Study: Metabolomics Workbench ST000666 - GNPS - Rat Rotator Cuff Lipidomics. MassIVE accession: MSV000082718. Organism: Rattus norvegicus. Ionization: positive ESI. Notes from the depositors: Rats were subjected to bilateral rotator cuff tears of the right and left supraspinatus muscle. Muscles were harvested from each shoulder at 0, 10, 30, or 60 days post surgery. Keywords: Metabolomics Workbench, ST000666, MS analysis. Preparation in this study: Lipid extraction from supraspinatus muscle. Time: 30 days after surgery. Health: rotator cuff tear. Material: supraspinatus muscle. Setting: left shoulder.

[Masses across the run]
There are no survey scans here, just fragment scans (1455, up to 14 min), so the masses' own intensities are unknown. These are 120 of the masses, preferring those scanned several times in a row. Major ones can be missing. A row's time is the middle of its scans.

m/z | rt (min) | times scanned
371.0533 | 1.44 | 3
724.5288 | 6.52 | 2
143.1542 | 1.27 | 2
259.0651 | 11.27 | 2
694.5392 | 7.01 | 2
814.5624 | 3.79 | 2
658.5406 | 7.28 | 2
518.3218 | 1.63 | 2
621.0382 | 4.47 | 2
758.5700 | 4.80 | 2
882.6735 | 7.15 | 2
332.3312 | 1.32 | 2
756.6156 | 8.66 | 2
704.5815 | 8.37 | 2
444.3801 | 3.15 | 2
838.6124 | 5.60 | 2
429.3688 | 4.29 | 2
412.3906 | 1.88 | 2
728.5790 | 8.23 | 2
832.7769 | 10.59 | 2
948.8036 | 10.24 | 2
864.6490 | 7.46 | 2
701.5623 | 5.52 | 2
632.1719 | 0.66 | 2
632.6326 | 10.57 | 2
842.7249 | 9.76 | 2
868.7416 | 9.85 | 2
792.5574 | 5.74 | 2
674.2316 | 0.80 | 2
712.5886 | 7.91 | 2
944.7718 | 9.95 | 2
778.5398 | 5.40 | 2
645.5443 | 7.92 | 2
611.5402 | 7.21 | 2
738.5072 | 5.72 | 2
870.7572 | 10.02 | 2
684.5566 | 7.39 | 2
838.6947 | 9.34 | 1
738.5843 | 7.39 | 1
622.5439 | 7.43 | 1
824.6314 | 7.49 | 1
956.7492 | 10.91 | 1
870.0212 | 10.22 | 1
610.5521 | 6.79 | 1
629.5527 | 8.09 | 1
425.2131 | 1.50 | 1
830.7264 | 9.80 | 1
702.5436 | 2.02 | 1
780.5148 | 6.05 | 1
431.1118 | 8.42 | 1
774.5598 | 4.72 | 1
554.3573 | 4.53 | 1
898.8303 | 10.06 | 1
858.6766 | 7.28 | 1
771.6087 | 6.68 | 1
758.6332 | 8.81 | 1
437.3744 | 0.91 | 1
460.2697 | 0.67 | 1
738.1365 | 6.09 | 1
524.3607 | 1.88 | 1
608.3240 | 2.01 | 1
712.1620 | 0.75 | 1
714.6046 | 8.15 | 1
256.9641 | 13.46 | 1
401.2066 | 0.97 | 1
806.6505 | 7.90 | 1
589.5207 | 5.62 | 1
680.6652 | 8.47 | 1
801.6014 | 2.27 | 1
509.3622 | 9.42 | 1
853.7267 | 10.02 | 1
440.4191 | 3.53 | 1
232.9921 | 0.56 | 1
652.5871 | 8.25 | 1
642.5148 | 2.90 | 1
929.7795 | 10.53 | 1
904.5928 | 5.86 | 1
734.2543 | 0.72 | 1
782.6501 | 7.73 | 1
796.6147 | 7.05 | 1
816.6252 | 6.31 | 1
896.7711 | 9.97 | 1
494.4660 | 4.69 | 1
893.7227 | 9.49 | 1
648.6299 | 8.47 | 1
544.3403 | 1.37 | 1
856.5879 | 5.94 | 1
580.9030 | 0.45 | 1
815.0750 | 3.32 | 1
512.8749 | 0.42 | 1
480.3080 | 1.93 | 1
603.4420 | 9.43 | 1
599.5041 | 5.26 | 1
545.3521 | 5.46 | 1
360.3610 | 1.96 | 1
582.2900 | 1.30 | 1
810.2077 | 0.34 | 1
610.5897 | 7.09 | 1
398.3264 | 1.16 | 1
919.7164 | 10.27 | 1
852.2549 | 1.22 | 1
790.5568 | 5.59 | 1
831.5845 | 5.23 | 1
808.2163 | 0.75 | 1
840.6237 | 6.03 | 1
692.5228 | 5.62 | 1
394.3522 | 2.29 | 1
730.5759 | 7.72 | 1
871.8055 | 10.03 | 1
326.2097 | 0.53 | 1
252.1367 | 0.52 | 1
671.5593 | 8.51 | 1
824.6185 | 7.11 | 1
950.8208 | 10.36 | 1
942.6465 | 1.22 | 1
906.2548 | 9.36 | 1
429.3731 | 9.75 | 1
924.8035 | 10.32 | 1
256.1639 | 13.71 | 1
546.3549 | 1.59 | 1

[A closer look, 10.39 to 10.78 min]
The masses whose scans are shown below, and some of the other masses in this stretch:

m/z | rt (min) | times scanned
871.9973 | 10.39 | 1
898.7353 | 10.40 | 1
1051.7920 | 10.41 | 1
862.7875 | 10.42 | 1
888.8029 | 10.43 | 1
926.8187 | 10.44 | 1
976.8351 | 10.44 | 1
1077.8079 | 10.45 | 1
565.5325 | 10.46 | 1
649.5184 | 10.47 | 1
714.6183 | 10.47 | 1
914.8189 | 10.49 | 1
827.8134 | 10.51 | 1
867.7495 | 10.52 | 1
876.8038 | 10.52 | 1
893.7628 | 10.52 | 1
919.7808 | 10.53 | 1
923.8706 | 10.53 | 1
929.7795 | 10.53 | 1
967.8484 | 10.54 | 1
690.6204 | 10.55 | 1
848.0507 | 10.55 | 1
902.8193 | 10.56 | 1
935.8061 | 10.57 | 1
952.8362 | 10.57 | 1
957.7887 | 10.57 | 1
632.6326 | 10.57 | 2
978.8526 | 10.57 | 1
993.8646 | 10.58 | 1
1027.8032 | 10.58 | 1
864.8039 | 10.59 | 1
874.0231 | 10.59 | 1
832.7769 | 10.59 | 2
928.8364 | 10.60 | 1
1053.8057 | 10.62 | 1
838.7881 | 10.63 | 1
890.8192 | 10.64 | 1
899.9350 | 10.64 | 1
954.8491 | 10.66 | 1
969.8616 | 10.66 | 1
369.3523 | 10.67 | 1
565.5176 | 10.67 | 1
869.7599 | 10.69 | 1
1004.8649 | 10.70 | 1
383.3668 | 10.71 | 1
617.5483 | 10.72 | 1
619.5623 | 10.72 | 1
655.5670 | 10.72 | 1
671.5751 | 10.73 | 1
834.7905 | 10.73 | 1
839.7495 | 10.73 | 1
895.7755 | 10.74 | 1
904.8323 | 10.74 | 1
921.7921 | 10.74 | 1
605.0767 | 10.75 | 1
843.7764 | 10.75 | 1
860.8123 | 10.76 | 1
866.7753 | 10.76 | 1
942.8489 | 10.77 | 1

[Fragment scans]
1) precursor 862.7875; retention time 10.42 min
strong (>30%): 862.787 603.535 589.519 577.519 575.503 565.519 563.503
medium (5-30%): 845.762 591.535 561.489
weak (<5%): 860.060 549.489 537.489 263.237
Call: triacylglycerol; TG 51:2; C54H100O6; [M+NH4]+. Sum composition; the individual chains are not resolved.
Peak assignments: 561.489 = C36H65O4+; 563.503 = C36H67O4+; 565.519 = C36H69O4+; 575.503 = C37H67O4+; 577.519 = C37H69O4+; 589.519 = C38H69O4+; 591.535 = C38H71O4+; 603.535 = C39H71O4+; 845.762 = C54H101O6+; 862.787 = C54H104NO6+ (precursor)

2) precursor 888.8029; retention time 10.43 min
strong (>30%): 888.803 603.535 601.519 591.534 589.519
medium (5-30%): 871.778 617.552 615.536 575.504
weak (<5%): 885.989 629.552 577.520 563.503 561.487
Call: triacylglycerol; TG 53:3; C56H102O6; [M+NH4]+.
Peak assignments: 563.503 = C36H67O4+; 575.504 = C37H67O4+; 589.519 = C38H69O4+; 591.534 = C38H71O4+; 601.519 = C39H69O4+; 603.535 = C39H71O4+; 615.536 = C40H71O4+; 617.552 = C40H73O4+; 871.778 = C56H103O6+; 888.803 = C56H106NO6+ (precursor)

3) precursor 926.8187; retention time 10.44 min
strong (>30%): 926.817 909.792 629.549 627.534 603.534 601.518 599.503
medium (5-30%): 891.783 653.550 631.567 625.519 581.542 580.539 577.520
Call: Lipid: TG 56:5 (C59H104O6, [M+NH4]+). Sum composition; the individual chains are not resolved.
Peak assignments: 577.520 = C37H69O4+; 599.503 = C39H67O4+; 601.518 = C39H69O4+; 603.534 = C39H71O4+; 625.519 = C41H69O4+; 627.534 = C41H71O4+; 629.549 = C41H73O4+; 631.567 = C41H75O4+; 653.550 = C43H73O4+; 891.783 = C59H103O5+; 909.792 = C59H105O6+; 926.817 = C59H108NO6+ (precursor)

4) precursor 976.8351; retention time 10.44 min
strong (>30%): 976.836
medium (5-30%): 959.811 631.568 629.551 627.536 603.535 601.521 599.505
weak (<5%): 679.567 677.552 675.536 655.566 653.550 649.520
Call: [M+NH4]+ of TG 60:8, C63H106O6 (rule-based lipid annotation).
Peak assignments: 599.505 = C39H67O4+; 601.521 = C39H69O4+; 603.535 = C39H71O4+; 627.536 = C41H71O4+; 629.551 = C41H73O4+; 631.568 = C41H75O4+; 649.520 = C43H69O4+; 653.550 = C43H73O4+; 655.566 = C43H75O4+; 675.536 = C45H71O4+; 677.552 = C45H73O4+; 679.567 = C45H75O4+; 959.811 = C63H107O6+; 976.836 = C63H110NO6+ (precursor)

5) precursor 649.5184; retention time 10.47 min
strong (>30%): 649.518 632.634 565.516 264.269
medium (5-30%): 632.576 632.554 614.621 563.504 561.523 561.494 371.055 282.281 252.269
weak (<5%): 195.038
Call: Ion formula probably C41H70NaO4+. This ion alone may not settle the call.

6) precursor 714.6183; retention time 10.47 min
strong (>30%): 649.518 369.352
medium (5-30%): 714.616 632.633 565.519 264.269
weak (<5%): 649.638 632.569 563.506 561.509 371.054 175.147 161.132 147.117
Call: Lipid: CE 22:6 (C49H76O2, [M+NH4]+). Double-bond position and branching are not determined.
Peak assignments: 264.269 = C18H34N+; 369.352 = C27H45+; 714.616 = C49H80NO2+ (precursor)

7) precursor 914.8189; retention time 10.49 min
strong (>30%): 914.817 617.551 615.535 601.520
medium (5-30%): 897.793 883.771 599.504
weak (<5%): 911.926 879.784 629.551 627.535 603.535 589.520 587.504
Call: triacylglycerol; TG 55:4; C58H104O6; [M+NH4]+. Sum composition; the individual chains are not resolved.
Peak assignments: 587.504 = C38H67O4+; 589.520 = C38H69O4+; 599.504 = C39H67O4+; 601.520 = C39H69O4+; 603.535 = C39H71O4+; 615.535 = C40H71O4+; 617.551 = C40H73O4+; 627.535 = C41H71O4+; 629.551 = C41H73O4+; 879.784 = C58H103O5+; 897.793 = C58H105O6+; 914.817 = C58H108NO6+ (precursor)

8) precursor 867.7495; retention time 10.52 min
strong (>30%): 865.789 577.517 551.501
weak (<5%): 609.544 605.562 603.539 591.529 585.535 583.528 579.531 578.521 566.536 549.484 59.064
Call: Ion formula probably C56H99O6+. Confidence 0.73.
Peak assignments: 551.501 = C35H67O4+; 577.517 = C37H69O4+; 583.528 = C36H71O5+

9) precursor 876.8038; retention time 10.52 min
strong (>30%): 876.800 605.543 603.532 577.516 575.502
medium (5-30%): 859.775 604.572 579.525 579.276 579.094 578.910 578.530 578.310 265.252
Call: Level 3: TG 52:2 | C55H102O6 | [M+NH4]+. Sum composition; the individual chains are not resolved.
Peak assignments: 265.252 = C18H33O+; 575.502 = C37H67O4+; 859.775 = C55H103O6+; 876.800 = C55H106NO6+ (precursor)

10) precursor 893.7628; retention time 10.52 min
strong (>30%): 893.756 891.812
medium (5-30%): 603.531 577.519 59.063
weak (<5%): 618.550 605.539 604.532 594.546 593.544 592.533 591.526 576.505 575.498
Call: Ion formula probably C56H102NaO6+. This ion alone may not settle the call.

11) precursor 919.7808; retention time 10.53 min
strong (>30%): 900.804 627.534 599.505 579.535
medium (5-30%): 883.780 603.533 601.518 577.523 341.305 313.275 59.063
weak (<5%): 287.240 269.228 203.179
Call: Ion formula probably C60H103O6+.
Peak assignments: 203.179 = C15H23+; 269.228 = C20H29+; 313.275 = C19H37O3+; 341.305 = C21H41O3+; 579.535 = C37H71O4+; 599.505 = C39H67O4+; 601.518 = C39H69O4+; 603.533 = C39H71O4+; 627.534 = C41H71O4+

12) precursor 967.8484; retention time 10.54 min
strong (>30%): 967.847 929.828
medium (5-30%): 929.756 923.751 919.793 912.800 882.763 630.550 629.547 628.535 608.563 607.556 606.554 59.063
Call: Ion formula probably C61H111N2O6+. This ion alone may not settle the call. Confidence 0.60.
Peak assignments: 607.556 = C41H71N2O+; 608.563 = C38H74NO4+; 629.547 = C36H73N2O6+; 912.800 = C58H106NO6+; 929.828 = C58H109N2O6+; 967.847 = C61H111N2O6+ (precursor)

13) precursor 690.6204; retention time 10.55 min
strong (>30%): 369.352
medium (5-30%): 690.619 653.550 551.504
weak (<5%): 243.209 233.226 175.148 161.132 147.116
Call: [M+NH4]+ of CE 20:4, C47H76O2 (rule-based lipid annotation).
Peak assignments: 369.352 = C27H45+; 690.619 = C47H80NO2+ (precursor)

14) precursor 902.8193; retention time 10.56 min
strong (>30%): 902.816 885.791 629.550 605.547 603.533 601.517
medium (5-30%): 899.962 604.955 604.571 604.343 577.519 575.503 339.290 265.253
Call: [M+NH4]+ of TG 54:3, C57H104O6 (rule-based lipid annotation). Sum composition; the individual chains are not resolved.
Peak assignments: 265.253 = C18H33O+; 339.290 = C21H39O3+; 575.503 = C37H67O4+; 577.519 = C37H69O4+; 601.517 = C39H69O4+; 603.533 = C39H71O4+; 629.550 = C41H73O4+; 885.791 = C57H105O6+; 902.816 = C57H108NO6+ (precursor)

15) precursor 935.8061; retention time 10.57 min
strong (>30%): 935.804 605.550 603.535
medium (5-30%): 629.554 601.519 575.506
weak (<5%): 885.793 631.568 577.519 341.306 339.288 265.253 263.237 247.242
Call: Ion formula probably C61H107O6+.
Peak assignments: 265.253 = C18H33O+; 575.506 = C37H67O4+; 601.519 = C39H69O4+; 603.535 = C39H71O4+; 605.550 = C39H73O4+; 629.554 = C41H73O4+; 935.804 = C61H107O6+ (precursor)

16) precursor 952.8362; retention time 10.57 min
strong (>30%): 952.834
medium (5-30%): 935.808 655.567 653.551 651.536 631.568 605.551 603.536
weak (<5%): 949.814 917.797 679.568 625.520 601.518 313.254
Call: triacylglycerol; TG 58:6; C61H106O6; [M+NH4]+.
Peak assignments: 313.254 = C22H33O+; 601.518 = C39H69O4+; 603.536 = C39H71O4+; 605.551 = C39H73O4+; 625.520 = C41H69O4+; 631.568 = C41H75O4+; 651.536 = C43H71O4+; 653.551 = C43H73O4+; 655.567 = C43H75O4+; 679.568 = C45H75O4+; 917.797 = C61H105O5+; 935.808 = C61H107O6+; 952.834 = C61H110NO6+ (precursor)

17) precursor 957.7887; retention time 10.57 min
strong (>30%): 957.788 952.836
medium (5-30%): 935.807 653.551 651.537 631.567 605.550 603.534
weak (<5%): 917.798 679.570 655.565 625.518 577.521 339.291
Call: Comes out with scan 16, and the two masses fit one molecule, C61H106O6, as [M+NH4]+ there and [M+Na]+ here. The ion is then C61H106NaO6+.

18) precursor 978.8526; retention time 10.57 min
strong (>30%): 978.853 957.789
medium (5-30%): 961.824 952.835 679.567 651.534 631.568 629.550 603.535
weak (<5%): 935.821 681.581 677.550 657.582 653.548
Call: Ion formula probably C63H112NO6+.

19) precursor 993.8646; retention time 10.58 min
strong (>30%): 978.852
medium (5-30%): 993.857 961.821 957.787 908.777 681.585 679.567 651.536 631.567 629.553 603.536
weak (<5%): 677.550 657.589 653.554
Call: Ion formula probably C63H113N2O6+. This ion alone may not settle the call.

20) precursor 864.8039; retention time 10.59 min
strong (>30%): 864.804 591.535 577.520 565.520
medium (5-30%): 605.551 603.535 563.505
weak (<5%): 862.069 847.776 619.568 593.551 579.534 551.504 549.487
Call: Level 3: TG 51:1 | C54H102O6 | [M+NH4]+. Sum composition; the individual chains are not resolved.
Peak assignments: 549.487 = C35H65O4+; 551.504 = C35H67O4+; 563.505 = C36H67O4+; 565.520 = C36H69O4+; 577.520 = C37H69O4+; 591.535 = C38H71O4+; 593.551 = C38H73O4+; 605.551 = C39H73O4+; 864.804 = C54H106NO6+ (precursor)

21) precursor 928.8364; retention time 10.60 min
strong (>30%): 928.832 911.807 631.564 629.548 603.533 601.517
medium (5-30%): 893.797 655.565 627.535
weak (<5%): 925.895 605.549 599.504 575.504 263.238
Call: [M+NH4]+ of TG 56:4, C59H106O6 (rule-based lipid annotation).
Peak assignments: 263.238 = C18H31O+; 601.517 = C39H69O4+; 603.533 = C39H71O4+; 605.549 = C39H73O4+; 627.535 = C41H71O4+; 629.548 = C41H73O4+; 631.564 = C41H75O4+; 655.565 = C43H75O4+; 893.797 = C59H105O5+; 911.807 = C59H107O6+; 928.832 = C59H110NO6+ (precursor)

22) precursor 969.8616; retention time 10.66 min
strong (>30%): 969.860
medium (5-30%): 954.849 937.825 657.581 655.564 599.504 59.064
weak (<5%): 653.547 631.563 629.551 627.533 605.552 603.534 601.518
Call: The ion is C61H113N2O6+. This ion alone may not settle the call. Confidence 0.94.
Peak assignments: 599.504 = C39H67O4+; 605.552 = C39H73O4+; 629.551 = C41H73O4+; 631.563 = C36H75N2O6+; 653.547 = C38H73N2O6+; 969.860 = C61H113N2O6+ (precursor)

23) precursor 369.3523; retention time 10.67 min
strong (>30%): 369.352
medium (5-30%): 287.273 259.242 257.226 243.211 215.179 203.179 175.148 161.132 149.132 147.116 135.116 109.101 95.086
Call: The ion is C27H45+. Confidence 1.00. Likely class: Steroids and steroid derivatives.
Peak assignments: 95.086 = C7H11+; 109.101 = C8H13+; 135.116 = C10H15+; 147.116 = C11H15+; 149.132 = C11H17+; 161.132 = C12H17+; 175.148 = C13H19+; 203.179 = C15H23+; 215.179 = C16H23+; 243.211 = C18H27+; 257.226 = C19H29+; 259.242 = C19H31+; 287.273 = C21H35+; 369.352 = C27H45+ (precursor)

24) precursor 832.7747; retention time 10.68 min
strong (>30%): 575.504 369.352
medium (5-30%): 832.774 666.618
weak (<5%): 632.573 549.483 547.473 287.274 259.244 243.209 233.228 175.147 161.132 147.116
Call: Ion formula probably C53H102NO5+.
Peak assignments: 369.352 = C27H45+; 575.504 = C37H67O4+; 832.774 = C53H102NO5+ (precursor)

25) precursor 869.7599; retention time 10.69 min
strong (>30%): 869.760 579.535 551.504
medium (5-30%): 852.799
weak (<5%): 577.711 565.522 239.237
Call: Ion formula probably C54H102NaO6+.

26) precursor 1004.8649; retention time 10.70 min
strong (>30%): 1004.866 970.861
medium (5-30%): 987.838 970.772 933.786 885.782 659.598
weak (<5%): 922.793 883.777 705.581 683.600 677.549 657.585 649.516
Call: Ion formula probably C65H114NO6+.

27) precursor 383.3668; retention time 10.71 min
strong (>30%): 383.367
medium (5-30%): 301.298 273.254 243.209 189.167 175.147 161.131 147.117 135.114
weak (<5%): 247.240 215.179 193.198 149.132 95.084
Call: Low-mass fragments fit 147.117 C11H15+. No confident formula. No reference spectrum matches.

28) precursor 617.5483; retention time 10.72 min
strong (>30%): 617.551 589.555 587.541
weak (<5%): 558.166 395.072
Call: Reads as inorganic or metal-containing ion. This scan alone may not settle the call. Confidence 0.77.

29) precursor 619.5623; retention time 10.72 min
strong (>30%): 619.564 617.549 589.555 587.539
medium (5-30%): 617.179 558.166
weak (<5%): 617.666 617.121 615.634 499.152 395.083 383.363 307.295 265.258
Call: Ranked ion formulas (unconfirmed): C35H75N2O6+, score 0.20. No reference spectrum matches.

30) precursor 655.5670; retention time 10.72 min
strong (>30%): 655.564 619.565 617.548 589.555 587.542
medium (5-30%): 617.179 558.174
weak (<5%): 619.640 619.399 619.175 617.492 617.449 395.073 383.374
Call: Ranked ion formulas (unconfirmed): C43H75O4+, score 0.75. If right, neutral C43H74O4, [M+H]+. Under C43H75O4+: fragments: 617.548 C40H73O4+, 589.555 C39H73O3+, 587.542 C39H71O3+. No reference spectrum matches.

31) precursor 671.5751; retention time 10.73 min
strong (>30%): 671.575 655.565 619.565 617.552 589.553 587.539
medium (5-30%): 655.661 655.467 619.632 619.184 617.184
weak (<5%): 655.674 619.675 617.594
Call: Reads as inorganic or metal-containing ion. Confidence 0.65.

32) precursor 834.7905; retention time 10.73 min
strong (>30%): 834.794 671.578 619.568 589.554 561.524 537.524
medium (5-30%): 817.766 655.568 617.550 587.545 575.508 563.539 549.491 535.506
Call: C53H104NO5+; most likely C53H100O5 as [M+NH4]+. No structure assigned. Confidence 0.94. Likely class: Glycerolipids.
Peak assignments: 537.524 = C35H69O3+; 549.491 = C35H65O4+; 561.524 = C37H69O3+; 563.539 = C37H71O3+; 589.554 = C39H73O3+; 619.568 = C40H75O4+; 817.766 = C53H101O5+; 834.794 = C53H104NO5+ (precursor)

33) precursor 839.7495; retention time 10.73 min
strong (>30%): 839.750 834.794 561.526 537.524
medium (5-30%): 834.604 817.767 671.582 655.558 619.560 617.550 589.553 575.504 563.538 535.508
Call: Ion formula probably C53H100NaO5+.
Peak assignments: 537.524 = C35H69O3+; 561.526 = C37H69O3+; 839.750 = C53H100NaO5+ (precursor)

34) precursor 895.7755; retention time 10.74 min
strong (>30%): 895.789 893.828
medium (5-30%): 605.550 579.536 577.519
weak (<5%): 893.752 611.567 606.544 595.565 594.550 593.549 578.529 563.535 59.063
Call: The ion is C56H104NaO6+. This scan alone may not settle the call.

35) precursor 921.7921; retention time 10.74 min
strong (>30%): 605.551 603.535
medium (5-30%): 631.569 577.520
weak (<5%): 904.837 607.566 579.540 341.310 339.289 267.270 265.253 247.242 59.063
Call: Ion formula probably C58H106NaO6+.
Peak assignments: 265.253 = C18H33O+; 631.569 = C41H75O4+

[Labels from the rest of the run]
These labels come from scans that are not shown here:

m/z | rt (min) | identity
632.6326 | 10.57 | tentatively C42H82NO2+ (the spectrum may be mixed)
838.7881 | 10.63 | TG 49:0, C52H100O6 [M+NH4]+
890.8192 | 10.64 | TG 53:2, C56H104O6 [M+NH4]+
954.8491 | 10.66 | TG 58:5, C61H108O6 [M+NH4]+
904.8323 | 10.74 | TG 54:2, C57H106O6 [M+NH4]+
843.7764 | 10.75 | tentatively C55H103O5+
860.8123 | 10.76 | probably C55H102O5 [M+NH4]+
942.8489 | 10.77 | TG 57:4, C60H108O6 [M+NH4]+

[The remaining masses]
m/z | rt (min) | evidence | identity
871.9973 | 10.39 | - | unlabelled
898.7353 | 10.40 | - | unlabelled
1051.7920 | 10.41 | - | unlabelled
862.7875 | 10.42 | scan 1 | TG 51:2, C54H100O6 [M+NH4]+
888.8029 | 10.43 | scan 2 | TG 53:3, C56H102O6 [M+NH4]+
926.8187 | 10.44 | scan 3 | TG 56:5, C59H104O6 [M+NH4]+
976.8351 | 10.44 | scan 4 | TG 60:8, C63H106O6 [M+NH4]+
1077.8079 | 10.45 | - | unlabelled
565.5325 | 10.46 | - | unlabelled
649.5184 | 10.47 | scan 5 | tentatively C41H70NaO4+
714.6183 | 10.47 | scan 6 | CE 22:6, C49H76O2 [M+NH4]+
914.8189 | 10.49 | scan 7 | TG 55:4, C58H104O6 [M+NH4]+
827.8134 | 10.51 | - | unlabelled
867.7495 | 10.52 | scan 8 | tentatively C56H99O6+
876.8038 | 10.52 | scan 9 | TG 52:2, C55H102O6 [M+NH4]+
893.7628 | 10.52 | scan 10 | tentatively C56H102NaO6+
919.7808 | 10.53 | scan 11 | tentatively C60H103O6+
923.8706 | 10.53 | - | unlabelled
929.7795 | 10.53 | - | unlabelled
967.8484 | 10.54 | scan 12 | tentatively C61H111N2O6+
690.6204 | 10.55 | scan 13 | CE 20:4, C47H76O2 [M+NH4]+
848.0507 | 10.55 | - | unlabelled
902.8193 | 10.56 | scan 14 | TG 54:3, C57H104O6 [M+NH4]+
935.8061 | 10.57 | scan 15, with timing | probably [M+H]+ of the molecule that gives 952.8362 (TG 58:6)
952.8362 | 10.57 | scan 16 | TG 58:6, C61H106O6 [M+NH4]+
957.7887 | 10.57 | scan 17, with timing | probably [M+Na]+ of the molecule that gives 952.8362 (TG 58:6)
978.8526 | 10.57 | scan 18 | tentatively C63H112NO6+
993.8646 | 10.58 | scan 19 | tentatively C63H113N2O6+
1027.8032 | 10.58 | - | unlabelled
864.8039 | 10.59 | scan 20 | TG 51:1, C54H102O6 [M+NH4]+
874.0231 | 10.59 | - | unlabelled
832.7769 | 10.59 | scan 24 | tentatively C53H102NO5+
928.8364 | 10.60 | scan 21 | TG 56:4, C59H106O6 [M+NH4]+
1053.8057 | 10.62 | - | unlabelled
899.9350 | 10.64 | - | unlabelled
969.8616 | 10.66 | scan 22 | probably C61H113N2O6+
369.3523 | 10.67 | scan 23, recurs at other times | C27H45+ (perhaps background, or a peak's tail)
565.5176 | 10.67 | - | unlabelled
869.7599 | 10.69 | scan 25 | tentatively C54H102NaO6+
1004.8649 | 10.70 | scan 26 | tentatively C65H114NO6+
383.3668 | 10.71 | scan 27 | unlabelled
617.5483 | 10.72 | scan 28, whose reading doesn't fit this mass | unlabelled
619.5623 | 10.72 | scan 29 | unlabelled
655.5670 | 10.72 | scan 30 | unlabelled
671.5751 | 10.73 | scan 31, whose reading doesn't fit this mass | unlabelled
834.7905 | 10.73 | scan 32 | probably C53H100O5 [M+NH4]+
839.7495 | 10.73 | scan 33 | tentatively C53H100NaO5+
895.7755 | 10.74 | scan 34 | probably C56H104NaO6+
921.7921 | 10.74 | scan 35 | tentatively C58H106NaO6+
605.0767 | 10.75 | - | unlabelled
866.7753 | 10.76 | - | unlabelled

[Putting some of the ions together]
- At 10.57 min, 3 masses probably come from one molecule, TG 58:6 (C61H106O6): 952.8362 [M+NH4]+, 935.8061 [M+H]+ and 957.7887 [M+Na]+.